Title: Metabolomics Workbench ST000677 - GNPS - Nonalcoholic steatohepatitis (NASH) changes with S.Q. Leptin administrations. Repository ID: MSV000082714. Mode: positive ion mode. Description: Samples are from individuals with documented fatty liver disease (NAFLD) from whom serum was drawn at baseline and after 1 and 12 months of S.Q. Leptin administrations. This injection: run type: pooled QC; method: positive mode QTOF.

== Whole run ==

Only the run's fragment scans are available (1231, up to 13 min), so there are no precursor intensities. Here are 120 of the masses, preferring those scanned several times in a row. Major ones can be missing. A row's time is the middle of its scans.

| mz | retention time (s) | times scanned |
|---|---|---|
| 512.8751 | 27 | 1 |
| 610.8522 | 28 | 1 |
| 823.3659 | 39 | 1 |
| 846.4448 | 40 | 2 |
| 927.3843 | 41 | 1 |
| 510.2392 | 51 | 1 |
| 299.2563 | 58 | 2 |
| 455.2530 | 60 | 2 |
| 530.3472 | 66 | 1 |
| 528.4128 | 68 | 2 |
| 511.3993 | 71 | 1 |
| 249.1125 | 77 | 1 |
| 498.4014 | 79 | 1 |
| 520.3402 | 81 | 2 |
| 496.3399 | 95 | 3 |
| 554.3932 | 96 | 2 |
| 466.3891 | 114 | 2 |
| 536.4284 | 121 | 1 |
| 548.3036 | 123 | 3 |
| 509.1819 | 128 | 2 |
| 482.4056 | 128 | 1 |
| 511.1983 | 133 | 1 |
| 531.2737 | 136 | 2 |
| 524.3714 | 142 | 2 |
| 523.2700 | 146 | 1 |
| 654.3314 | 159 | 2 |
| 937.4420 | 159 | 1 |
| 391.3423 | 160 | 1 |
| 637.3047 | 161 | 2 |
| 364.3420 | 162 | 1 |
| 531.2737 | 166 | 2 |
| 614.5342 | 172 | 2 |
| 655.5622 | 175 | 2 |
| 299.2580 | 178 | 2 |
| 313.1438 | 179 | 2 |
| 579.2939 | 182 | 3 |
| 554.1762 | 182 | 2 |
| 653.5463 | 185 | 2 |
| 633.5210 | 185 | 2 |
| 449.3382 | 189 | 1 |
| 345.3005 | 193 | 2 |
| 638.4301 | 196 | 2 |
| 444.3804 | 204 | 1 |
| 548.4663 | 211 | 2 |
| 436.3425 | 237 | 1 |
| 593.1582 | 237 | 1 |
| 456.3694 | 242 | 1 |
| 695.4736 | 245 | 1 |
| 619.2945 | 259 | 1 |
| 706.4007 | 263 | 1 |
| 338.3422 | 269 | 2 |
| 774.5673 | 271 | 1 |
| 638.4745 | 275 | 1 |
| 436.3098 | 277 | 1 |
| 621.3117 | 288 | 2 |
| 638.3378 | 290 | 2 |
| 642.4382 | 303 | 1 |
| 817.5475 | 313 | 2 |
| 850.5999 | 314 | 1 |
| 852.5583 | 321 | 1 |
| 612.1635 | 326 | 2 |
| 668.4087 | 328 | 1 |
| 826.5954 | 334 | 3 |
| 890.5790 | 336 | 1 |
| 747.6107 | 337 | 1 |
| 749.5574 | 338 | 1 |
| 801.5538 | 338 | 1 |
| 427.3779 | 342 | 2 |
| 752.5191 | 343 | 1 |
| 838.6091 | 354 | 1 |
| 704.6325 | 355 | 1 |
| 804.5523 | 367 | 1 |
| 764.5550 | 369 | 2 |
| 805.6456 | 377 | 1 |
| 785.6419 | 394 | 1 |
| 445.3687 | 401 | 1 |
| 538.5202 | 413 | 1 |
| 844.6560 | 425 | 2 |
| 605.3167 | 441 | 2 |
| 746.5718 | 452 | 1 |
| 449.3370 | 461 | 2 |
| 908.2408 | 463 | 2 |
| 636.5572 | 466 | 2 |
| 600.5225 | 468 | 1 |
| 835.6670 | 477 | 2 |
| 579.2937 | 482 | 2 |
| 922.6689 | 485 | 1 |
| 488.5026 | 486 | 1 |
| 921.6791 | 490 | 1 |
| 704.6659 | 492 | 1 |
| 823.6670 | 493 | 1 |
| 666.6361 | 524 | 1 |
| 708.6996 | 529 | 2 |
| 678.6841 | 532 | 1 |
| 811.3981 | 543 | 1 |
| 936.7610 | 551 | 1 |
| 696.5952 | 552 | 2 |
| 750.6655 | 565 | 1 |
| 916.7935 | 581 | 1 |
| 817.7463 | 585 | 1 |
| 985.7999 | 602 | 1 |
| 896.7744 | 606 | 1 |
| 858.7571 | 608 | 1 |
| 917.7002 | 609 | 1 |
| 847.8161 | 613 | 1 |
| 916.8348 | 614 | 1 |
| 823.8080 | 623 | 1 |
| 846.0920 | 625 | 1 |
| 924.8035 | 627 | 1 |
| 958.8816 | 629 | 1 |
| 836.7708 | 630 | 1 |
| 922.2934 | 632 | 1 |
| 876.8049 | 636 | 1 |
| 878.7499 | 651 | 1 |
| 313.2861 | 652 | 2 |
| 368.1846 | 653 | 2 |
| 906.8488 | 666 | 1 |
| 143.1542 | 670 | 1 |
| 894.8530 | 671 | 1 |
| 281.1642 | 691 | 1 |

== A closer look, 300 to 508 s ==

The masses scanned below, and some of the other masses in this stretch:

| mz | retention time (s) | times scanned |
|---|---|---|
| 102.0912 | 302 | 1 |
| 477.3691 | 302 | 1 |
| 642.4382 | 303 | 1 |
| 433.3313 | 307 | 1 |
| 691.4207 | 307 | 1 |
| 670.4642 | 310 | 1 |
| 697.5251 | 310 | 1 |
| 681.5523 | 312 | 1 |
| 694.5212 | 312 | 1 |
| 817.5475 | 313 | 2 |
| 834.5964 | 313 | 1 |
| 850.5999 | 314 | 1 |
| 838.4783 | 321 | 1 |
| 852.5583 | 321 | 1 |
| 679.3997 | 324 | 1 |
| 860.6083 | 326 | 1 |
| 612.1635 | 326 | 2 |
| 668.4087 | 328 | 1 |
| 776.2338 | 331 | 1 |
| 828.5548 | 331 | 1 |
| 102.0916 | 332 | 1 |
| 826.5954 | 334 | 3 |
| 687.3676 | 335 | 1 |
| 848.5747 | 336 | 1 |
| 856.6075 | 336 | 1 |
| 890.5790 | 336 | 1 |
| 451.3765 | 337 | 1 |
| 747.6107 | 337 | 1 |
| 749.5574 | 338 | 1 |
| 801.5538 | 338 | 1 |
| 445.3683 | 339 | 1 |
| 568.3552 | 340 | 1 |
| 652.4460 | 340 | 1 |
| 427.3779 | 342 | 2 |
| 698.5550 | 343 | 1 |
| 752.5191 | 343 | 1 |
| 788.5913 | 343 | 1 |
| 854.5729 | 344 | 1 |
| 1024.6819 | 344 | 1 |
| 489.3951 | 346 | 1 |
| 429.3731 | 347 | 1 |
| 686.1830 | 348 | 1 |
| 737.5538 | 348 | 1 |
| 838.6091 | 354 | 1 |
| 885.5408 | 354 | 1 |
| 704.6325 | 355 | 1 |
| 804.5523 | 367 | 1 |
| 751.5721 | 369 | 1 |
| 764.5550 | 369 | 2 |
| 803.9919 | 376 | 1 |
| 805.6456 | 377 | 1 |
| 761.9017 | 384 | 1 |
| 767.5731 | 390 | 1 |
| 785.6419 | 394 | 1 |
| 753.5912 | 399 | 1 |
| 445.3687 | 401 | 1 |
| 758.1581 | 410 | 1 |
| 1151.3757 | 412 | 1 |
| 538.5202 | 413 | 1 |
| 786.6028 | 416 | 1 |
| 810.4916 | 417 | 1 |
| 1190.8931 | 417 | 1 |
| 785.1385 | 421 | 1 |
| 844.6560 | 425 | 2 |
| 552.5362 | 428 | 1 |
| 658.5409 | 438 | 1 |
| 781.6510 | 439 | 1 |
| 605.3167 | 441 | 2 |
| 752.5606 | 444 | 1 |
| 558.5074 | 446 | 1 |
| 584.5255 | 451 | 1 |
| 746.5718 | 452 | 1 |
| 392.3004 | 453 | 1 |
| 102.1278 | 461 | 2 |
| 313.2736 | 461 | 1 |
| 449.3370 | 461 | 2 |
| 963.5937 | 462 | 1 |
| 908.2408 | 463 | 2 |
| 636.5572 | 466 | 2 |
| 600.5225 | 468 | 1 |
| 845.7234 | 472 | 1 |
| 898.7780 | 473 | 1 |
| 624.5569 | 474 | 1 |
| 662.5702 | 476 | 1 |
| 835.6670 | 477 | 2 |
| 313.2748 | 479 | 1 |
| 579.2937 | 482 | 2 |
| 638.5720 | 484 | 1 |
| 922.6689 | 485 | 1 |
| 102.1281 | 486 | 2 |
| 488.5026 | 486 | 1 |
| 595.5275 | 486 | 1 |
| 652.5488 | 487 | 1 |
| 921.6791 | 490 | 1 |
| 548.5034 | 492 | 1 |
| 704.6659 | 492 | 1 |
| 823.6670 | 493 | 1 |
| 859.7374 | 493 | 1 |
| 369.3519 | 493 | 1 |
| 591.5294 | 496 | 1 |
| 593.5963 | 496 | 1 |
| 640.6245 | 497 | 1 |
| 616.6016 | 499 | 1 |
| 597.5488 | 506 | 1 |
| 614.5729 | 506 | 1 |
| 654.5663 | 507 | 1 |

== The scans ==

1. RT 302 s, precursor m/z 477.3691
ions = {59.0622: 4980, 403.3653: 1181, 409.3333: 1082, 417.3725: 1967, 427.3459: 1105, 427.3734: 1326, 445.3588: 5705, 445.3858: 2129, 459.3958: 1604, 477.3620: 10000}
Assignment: Tentative composition C28H49N2O4+. Another ion of the same compound would help confirm this.

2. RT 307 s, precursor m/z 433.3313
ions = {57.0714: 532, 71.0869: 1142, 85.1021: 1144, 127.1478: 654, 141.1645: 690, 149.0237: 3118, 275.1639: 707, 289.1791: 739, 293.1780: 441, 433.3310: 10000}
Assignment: Likely formula C27H44O4 ([M+H]+, ion C27H45O4+). Confidence 1.00.
Peaks: 85.1021 C6H13+; 127.1478 C9H19+; 141.1645 C10H21+; 149.0237 C8H5O3+; 275.1639 C17H23O3+; 289.1791 C18H25O3+; 433.3310 precursor

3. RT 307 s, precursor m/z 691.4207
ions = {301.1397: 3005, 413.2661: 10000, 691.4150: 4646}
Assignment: Tentative composition C40H60NaO8+. Confidence 0.51.
Peaks: 301.1397 C16H22NaO4+; 691.4150 precursor

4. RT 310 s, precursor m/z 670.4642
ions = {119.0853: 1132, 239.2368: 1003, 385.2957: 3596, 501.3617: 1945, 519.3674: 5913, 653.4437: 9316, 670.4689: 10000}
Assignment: Tentative composition C40H64NO7+. Confidence 0.62.
Peaks: 119.0853 C9H11+; 239.2368 C16H31O+; 385.2957 C22H41O5+; 519.3674 C31H51O6+; 653.4437 C40H61O7+ loss of NH3; 670.4689 precursor

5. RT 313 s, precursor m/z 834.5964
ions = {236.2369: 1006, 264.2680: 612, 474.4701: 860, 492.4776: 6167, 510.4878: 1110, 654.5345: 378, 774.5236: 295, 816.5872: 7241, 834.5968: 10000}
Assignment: A weak lead: Hex2Cer 32:1;O2, C44H83NO13, [M+H]+. Confidence 0.57.
Peaks: 236.2369 C16H30N+; 264.2680 C18H34N+; 492.4776 C32H62NO2+; 510.4878 C32H64NO3+; 654.5345 C38H72NO7+; 816.5872 C44H82NO12+ loss of H2O; 834.5968 precursor

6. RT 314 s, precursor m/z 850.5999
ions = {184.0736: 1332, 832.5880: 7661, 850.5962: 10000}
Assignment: Probably PC 40:6;O, C48H84NO9P, as [M+H]+. Confidence 0.82.
Peaks: 184.0736 C5H15NO4P+; 832.5880 C48H83NO8P+ loss of H2O; 850.5962 precursor

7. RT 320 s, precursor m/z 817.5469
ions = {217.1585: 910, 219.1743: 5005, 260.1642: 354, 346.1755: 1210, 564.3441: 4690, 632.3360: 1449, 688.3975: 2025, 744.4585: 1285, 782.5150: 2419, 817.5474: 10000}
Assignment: Likely formula C48H69N3O7 ([M+NH4]+, ion C48H73N4O7+). Confidence 0.74.
Ranked candidates for C48H69N3O7 [M+NH4]+: CC(C)(C)c1cc(Cn2c(=O)n(Cc3cc(C(C)(C)C)c(O)c(C(C)(C)C)c3)c(=O)n(C(O)c3cc(C(C)(C)C)c(O)c(C(C)(C)C)c3)c2=O)cc(C(C)(C)C)c1O (in silico): 12%; CC(C)(C)c1cc(Cn2c(=O)n(Cc3cc(C(C)(C)C)c(O)c(C(C)(C)C)c3)c(=O)n(Cc3cc(C(C)(C)C)c(O)c(C(C)(C)CO)c3)c2=O)cc(C(C)(C)C)c1O (in silico): 4%; other: 84%
Peaks: 217.1585 C15H21O+; 219.1743 C15H23O+; 260.1642 C16H22NO2+; 346.1755 C18H24N3O4+; 564.3441 C33H46N3O5+; 632.3360 C36H46N3O7+; 688.3975 C40H54N3O7+; 744.4585 C44H62N3O7+ loss of C4H11N; 782.5150 C48H68N3O6+ loss of H2O + NH3; 817.5474 precursor

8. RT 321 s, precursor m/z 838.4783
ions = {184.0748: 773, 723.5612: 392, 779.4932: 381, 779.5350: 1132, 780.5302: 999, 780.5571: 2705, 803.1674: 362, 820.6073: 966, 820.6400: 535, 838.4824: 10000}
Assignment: Tentative composition C48H69KN3O7+. Another ion of the same compound would help confirm this.

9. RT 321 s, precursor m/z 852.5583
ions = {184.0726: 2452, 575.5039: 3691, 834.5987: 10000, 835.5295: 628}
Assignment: Tentative composition C43H83NO13P+. A better scan would help confirm this.

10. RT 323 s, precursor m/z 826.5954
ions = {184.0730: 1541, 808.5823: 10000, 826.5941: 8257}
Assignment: A weak lead: PC 38:4;O, C46H84NO9P, [M+H]+. A better scan would help confirm this. Confidence 0.66.
Peaks: 184.0730 C5H15NO4P+; 808.5823 C46H83NO8P+ loss of H2O; 826.5941 precursor

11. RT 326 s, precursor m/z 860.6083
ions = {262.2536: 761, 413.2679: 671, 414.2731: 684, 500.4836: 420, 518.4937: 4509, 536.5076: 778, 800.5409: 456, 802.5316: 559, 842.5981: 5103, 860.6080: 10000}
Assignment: A weak lead: Hex2Cer 34:2;O2, C46H85NO13, [M+H]+. Confidence 0.79.
Peaks: 262.2536 C18H32N+; 413.2679 C26H37O4+; 414.2731 C26H38O4+•; 500.4836 C34H62NO+; 518.4937 C34H64NO2+; 802.5316 C42H76NO13+ loss of C4H10; 842.5981 C46H84NO12+ loss of H2O; 860.6080 precursor

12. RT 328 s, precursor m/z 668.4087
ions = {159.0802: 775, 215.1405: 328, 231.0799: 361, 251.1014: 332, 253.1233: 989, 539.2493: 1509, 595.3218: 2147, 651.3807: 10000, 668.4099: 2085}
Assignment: Precursor loses NH3 to 651.3807. Formula candidates: C34H58N3O10+, score 0.15.

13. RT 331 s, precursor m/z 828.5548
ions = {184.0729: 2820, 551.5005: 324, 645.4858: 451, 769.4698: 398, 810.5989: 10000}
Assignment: Tentative composition C48H79NO8P+.

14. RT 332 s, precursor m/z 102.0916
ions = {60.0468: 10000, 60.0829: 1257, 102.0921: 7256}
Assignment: Tentative composition C5H12NO+.

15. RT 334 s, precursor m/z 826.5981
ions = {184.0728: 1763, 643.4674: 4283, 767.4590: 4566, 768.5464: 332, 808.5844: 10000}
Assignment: A weak lead: PC 38:4;O, C46H84NO9P, [M+H]+. A better scan would help confirm this. Confidence 0.63.
Peaks: 184.0728 C5H15NO4P+; 643.4674 C36H68O7P+; 808.5844 C46H83NO8P+ loss of H2O

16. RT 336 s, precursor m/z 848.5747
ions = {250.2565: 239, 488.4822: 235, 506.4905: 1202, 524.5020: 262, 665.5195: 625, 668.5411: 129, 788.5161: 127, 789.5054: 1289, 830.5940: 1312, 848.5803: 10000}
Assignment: This mass peaks at the same time as that of scan 10, and together they fit one molecule, C46H84NO9P, as [M+H]+ there and [M+Na]+ here. So this ion is probably C46H84NNaO9P+.
Peaks: 524.5020 C33H66NO3+; 788.5161 C43H76NNaO8P+ loss of C3H8O; 789.5054 C43H75NaO9P+ loss of C3H9N; 848.5803 precursor

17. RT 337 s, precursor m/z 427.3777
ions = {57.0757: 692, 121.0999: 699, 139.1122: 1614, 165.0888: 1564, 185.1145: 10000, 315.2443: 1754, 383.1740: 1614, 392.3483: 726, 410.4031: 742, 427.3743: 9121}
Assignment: The ion is C26H51O4+. A better scan would help confirm this.

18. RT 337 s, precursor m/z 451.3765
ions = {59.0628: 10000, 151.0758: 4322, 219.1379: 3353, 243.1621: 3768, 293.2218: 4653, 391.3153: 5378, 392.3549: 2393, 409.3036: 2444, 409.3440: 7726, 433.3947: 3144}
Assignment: No confident match or formula.

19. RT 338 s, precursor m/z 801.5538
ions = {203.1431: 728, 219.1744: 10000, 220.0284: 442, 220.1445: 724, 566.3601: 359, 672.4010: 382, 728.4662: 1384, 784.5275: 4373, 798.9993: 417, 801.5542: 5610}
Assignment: [M+NH4]+ of C48H69N3O6; best candidate, uncertain: Irganox 3114, CC(C)(C)c1cc(Cn2c(=O)n(Cc3cc(C(C)(C)C)c(O)c(C(C)(C)C)c3)c(=O)n(Cc3cc(C(C)(C)C)c(O)c(C(C)(C)C)c3)c2=O)cc(C(C)(C)C)c1O. Confidence 0.66.
Ranked candidates for C48H69N3O6 [M+NH4]+: Irganox 3114, CC(C)(C)c1cc(Cn2c(=O)n(Cc3cc(C(C)(C)C)c(O)c(C(C)(C)C)c3)c(=O)n(Cc3cc(C(C)(C)C)c(O)c(C(C)(C)C)c3)c2=O)cc(C(C)(C)C)c1O: 66%; other: 34%
Peaks: 203.1431 C14H19O+; 219.1744 C15H23O+; 220.1445 C12H18N3O+; 728.4662 C44H62N3O6+ loss of C4H11N; 784.5275 C48H70N3O6+ loss of NH3; 801.5542 precursor

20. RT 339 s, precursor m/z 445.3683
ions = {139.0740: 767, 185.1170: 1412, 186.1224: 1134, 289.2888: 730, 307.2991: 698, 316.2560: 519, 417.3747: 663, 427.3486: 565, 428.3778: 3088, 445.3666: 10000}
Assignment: Tentative composition C29H49O3+. This spectrum alone may not be enough to confirm it.

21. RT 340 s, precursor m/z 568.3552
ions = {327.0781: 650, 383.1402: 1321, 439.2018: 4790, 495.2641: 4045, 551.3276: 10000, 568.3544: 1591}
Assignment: Likely formula C34H47O4P ([M+NH4]+, ion C34H51NO4P+). Confidence 0.90.
Ranked candidates for C34H47O4P [M+NH4]+: bis(2,4-ditert-butylphenyl) phenyl phosphate, CC(C)(C)c1ccc(OP(=O)(Oc2ccccc2)Oc2ccc(C(C)(C)C)cc2C(C)(C)C)c(C(C)(C)C)c1: 22%; CC(C)(C)c1ccc(OP(=O)(Oc2ccc(C(C)(C)C)cc2)Oc2ccc(C(C)(C)C)cc2C(C)(C)C)cc1 (in silico): 12%; other: 66%
Peaks: 327.0781 C18H16O4P+; 383.1402 C22H24O4P+; 439.2018 C26H32O4P+; 495.2641 C30H40O4P+ loss of C4H11N; 551.3276 C34H48O4P+ loss of NH3; 568.3544 precursor

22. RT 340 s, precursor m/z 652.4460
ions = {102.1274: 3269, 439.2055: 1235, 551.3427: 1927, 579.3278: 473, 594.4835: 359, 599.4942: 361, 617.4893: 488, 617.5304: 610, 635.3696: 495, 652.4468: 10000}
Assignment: Fragments with one fitting formula: 102.1274 C6H16N+.

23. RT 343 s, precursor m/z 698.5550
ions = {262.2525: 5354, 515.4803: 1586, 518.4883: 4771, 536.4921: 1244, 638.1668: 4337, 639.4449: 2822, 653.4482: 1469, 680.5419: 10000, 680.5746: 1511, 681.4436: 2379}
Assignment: Probably HexCer 34:2;O2, C40H75NO8, as [M+H]+.

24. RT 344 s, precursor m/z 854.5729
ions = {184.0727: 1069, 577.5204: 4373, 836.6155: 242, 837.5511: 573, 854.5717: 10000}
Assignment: Tentative composition C43H85NO13P+. Confidence 0.59.
Peaks: 184.0727 C5H15NO4P+; 577.5204 C37H69O4+; 837.5511 C43H82O13P+ loss of NH3; 854.5717 precursor

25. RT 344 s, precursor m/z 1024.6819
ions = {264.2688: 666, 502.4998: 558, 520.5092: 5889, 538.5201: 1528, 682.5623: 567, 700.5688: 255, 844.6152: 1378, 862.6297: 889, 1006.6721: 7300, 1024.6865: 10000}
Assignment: Precursor loses H2O to 1006.6721, C6H10O5 to 862.6297, C6H12O6 to 844.6152. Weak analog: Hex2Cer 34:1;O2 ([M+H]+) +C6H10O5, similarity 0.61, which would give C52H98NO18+.

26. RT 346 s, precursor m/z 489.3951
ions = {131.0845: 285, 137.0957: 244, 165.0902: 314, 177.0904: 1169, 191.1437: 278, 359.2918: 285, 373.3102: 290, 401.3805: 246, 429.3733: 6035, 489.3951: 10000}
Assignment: The ion is C31H53O4+. A better scan would help confirm this. Confidence 0.96.
Peaks: 131.0845 C10H11+; 137.0957 C9H13O+; 165.0902 C10H13O2+; 177.0904 C11H13O2+; 191.1437 C13H19O+; 359.2918 C24H39O2+; 373.3102 C25H41O2+; 429.3733 C29H49O2+ loss of C2H4O2; 489.3951 precursor

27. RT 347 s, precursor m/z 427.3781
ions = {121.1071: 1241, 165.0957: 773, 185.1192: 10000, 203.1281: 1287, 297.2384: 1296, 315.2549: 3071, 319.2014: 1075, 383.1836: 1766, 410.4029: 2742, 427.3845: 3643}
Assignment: The ion is C26H51O4+. A better scan would help confirm this.

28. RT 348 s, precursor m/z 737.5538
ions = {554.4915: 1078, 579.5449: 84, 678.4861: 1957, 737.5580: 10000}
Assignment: Tentative composition C40H79N2NaO6P+. Confidence 0.68.
Peaks: 678.4861 C37H70NNaO6P+ loss of C3H9N; 737.5580 precursor

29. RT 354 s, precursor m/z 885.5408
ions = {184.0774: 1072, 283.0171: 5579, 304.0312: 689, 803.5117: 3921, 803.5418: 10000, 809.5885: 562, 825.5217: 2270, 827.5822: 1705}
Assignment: Probably PI 36:2, C45H83O13P, as [M+Na]+. Another ion of the same compound would help confirm this. Confidence 0.76.
Peaks: 803.5117 C42H76O12P+ loss of C3H7NaO; 825.5217 C43H79NaO11P+ loss of C2H4O2

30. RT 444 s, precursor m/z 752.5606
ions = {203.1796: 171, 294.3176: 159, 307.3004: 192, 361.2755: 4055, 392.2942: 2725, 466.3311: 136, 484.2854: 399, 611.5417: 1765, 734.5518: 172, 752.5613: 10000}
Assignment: Lipid PE O-38:5 (C43H78NO7P, [M+H]+); chains and positions are not fixed. Confidence 0.99.
Peaks: 203.1796 C15H23+; 307.3004 C21H39O+; 611.5417 C41H71O3+; 734.5518 C43H77NO6P+ loss of H2O; 752.5613 precursor

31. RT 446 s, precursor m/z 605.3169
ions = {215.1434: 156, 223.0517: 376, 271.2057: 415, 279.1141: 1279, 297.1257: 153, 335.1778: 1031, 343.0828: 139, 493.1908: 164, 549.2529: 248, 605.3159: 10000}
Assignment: Neutral formula C33H50O6P2 ([M+H]+); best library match Bis (2,4-di-tert-butylphenyl) pentaerythritol diphosphite, SMILES CC(C)(C)c1ccc(OP2OCC3(CO2)COP(Oc2ccc(C(C)(C)C)cc2C(C)(C)C)OC3)c(C(C)(C)C)c1.
Peaks: 215.1434 C15H19O+; 223.0517 C11H12O3P+; 271.2057 C19H27O+; 279.1141 C15H20O3P+; 335.1778 C19H28O3P+; 605.3159 precursor

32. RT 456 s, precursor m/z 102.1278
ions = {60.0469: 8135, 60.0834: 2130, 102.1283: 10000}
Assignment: Tentative composition C6H16N+.

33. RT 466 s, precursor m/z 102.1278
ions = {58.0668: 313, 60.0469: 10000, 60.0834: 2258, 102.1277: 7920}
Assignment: Tentative composition C6H16N+.

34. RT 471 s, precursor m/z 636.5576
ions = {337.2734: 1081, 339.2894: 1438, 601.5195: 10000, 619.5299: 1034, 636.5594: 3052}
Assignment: Likely formula C39H70O5 ([M+NH4]+, ion C39H74NO5+). Confidence 0.99.
Peaks: 337.2734 C21H37O3+; 339.2894 C21H39O3+; 601.5195 C39H69O4+ loss of H2O + NH3; 619.5299 C39H71O5+ loss of NH3; 636.5594 precursor

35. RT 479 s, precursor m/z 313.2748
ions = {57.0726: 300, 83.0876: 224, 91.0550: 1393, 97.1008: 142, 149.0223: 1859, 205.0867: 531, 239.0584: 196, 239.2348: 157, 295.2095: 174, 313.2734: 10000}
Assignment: The ion is C19H37O3+. May be an in-source fragment.

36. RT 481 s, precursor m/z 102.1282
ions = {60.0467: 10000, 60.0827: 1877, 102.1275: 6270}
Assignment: Tentative composition C6H16N+.

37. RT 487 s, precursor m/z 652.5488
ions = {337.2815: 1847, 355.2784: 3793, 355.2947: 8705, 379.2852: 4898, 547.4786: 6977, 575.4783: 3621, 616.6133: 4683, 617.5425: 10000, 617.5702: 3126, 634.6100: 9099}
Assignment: Tentative composition C39H74NO6+. A better scan would help confirm this.

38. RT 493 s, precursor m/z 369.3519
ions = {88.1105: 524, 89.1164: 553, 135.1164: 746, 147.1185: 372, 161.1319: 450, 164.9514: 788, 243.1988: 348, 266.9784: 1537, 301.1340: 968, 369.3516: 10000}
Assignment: Tentative composition C27H45+. May be an in-source fragment.

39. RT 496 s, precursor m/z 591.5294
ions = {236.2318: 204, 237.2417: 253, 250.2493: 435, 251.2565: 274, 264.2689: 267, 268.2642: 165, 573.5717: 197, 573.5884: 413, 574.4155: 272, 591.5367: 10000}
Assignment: Unknown.

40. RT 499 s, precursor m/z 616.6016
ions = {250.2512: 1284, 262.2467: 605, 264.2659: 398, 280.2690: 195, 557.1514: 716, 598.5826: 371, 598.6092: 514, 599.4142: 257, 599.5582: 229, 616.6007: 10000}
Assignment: Tentative composition C41H78NO2+.

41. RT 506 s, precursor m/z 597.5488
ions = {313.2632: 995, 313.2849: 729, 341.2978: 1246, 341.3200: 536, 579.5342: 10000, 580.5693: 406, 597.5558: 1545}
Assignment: Likely inorganic or metal-containing ion. Confidence 0.80.

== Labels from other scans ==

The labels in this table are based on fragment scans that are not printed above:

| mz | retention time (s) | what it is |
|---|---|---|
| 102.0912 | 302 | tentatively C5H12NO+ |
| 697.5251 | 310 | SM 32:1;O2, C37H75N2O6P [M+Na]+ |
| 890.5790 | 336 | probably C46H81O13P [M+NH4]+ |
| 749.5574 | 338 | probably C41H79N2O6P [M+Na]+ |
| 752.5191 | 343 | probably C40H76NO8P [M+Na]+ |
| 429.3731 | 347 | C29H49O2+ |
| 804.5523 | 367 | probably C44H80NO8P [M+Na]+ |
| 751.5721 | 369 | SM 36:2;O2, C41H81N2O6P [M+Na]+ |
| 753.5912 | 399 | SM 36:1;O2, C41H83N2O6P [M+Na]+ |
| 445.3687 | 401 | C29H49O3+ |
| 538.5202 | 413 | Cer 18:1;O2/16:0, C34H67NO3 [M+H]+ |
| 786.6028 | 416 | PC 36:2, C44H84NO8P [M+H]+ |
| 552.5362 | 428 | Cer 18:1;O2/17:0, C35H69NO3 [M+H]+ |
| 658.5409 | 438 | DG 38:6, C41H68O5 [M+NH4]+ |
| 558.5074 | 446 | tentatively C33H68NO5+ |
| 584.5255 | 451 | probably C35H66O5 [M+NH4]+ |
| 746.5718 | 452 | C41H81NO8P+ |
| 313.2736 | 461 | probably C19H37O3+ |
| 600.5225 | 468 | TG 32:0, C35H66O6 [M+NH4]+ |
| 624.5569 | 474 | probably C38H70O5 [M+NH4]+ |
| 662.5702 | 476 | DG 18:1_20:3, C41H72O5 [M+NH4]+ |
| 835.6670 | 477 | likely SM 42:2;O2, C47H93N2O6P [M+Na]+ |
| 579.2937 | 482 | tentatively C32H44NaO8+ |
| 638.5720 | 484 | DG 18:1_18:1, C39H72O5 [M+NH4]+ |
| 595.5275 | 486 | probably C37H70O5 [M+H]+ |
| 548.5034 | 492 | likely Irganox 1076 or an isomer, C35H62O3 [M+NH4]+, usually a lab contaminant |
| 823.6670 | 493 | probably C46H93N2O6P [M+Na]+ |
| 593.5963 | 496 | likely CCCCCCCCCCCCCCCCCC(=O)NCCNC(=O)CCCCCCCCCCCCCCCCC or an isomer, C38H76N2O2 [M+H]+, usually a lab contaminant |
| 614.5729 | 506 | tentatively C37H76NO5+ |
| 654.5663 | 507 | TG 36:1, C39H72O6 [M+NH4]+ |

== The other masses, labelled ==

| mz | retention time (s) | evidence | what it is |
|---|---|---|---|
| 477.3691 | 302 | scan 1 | tentatively C28H49N2O4+ |
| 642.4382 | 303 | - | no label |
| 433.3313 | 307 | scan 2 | probably C27H44O4 [M+H]+ |
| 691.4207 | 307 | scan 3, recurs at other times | tentatively C40H60NaO8+ (perhaps background, or a peak's tail) |
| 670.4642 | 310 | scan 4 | tentatively C40H64NO7+ |
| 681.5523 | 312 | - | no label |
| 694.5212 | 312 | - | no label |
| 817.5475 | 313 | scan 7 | probably C48H69N3O7 [M+NH4]+ |
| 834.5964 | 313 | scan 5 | tentatively Hex2Cer 32:1;O2, C44H83NO13 [M+H]+ |
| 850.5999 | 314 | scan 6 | likely PC 40:6;O, C48H84NO9P [M+H]+ |
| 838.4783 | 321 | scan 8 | tentatively C48H69KN3O7+ |
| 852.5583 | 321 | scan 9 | tentatively C43H83NO13P+ |
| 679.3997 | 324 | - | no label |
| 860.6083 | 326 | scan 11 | tentatively Hex2Cer 34:2;O2, C46H85NO13 [M+H]+ |
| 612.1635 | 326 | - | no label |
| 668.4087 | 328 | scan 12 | no label |
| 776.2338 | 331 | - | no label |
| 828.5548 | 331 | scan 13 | tentatively C48H79NO8P+ |
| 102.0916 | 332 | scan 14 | tentatively C5H12NO+ |
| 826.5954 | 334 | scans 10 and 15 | tentatively PC 38:4;O, C46H84NO9P [M+H]+ |
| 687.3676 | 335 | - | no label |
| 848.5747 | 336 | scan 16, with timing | probably [M+Na]+ of the molecule that gives 826.5954 (tentatively PC 38:4;O) |
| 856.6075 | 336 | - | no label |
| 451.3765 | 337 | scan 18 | no label |
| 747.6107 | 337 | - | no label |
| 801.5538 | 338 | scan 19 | tentatively Irganox 3114, C48H69N3O6 [M+NH4]+, usually a lab contaminant |
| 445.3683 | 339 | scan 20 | tentatively C29H49O3+ |
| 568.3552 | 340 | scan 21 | probably C34H47O4P [M+NH4]+ |
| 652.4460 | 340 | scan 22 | no label |
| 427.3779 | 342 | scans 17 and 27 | probably C26H51O4+ |
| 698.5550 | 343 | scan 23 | likely HexCer 34:2;O2, C40H75NO8 [M+H]+ |
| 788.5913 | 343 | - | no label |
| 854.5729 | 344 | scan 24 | tentatively C43H85NO13P+ |
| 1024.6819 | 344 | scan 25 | no label |
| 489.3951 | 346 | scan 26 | probably C31H53O4+ |
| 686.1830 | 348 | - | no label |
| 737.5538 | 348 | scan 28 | tentatively C40H79N2NaO6P+ |
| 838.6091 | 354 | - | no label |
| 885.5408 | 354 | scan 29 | likely PI 36:2, C45H83O13P [M+Na]+ |
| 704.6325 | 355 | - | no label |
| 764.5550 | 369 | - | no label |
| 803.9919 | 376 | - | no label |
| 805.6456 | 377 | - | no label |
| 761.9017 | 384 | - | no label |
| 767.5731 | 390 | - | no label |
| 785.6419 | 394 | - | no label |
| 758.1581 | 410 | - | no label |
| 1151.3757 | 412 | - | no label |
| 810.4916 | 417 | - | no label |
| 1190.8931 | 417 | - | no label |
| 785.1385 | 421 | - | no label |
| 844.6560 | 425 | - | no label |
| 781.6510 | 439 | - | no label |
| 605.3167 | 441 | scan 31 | putatively Bis (2,4-di-tert-butylphenyl) pentaerythritol diphosphite, C33H50O6P2 [M+H]+, usually a lab contaminant |
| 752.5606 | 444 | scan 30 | PE O-38:5, C43H78NO7P [M+H]+ |
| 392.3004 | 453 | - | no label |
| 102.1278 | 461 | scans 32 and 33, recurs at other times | tentatively C6H16N+ (perhaps background, or a peak's tail) |
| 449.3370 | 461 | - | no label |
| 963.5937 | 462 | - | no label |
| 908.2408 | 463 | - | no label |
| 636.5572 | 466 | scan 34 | probably C39H70O5 [M+NH4]+ |
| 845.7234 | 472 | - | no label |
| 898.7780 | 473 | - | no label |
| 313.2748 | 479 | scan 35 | probably C19H37O3+ |
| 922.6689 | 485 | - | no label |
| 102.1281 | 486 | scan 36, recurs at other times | tentatively C6H16N+ (perhaps background, or a peak's tail) |
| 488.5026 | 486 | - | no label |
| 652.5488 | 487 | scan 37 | tentatively C39H74NO6+ |
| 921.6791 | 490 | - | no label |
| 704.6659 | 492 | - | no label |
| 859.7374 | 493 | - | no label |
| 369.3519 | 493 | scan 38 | tentatively C27H45+ |
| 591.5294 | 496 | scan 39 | no label |
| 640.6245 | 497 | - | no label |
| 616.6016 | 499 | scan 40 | tentatively C41H78NO2+ |
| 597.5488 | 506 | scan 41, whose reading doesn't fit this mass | no label |

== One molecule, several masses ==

- At 334 s, 2 masses probably come from one molecule, tentatively PC 38:4;O (C46H84NO9P): 826.5954 [M+H]+ and 848.5747 [M+Na]+.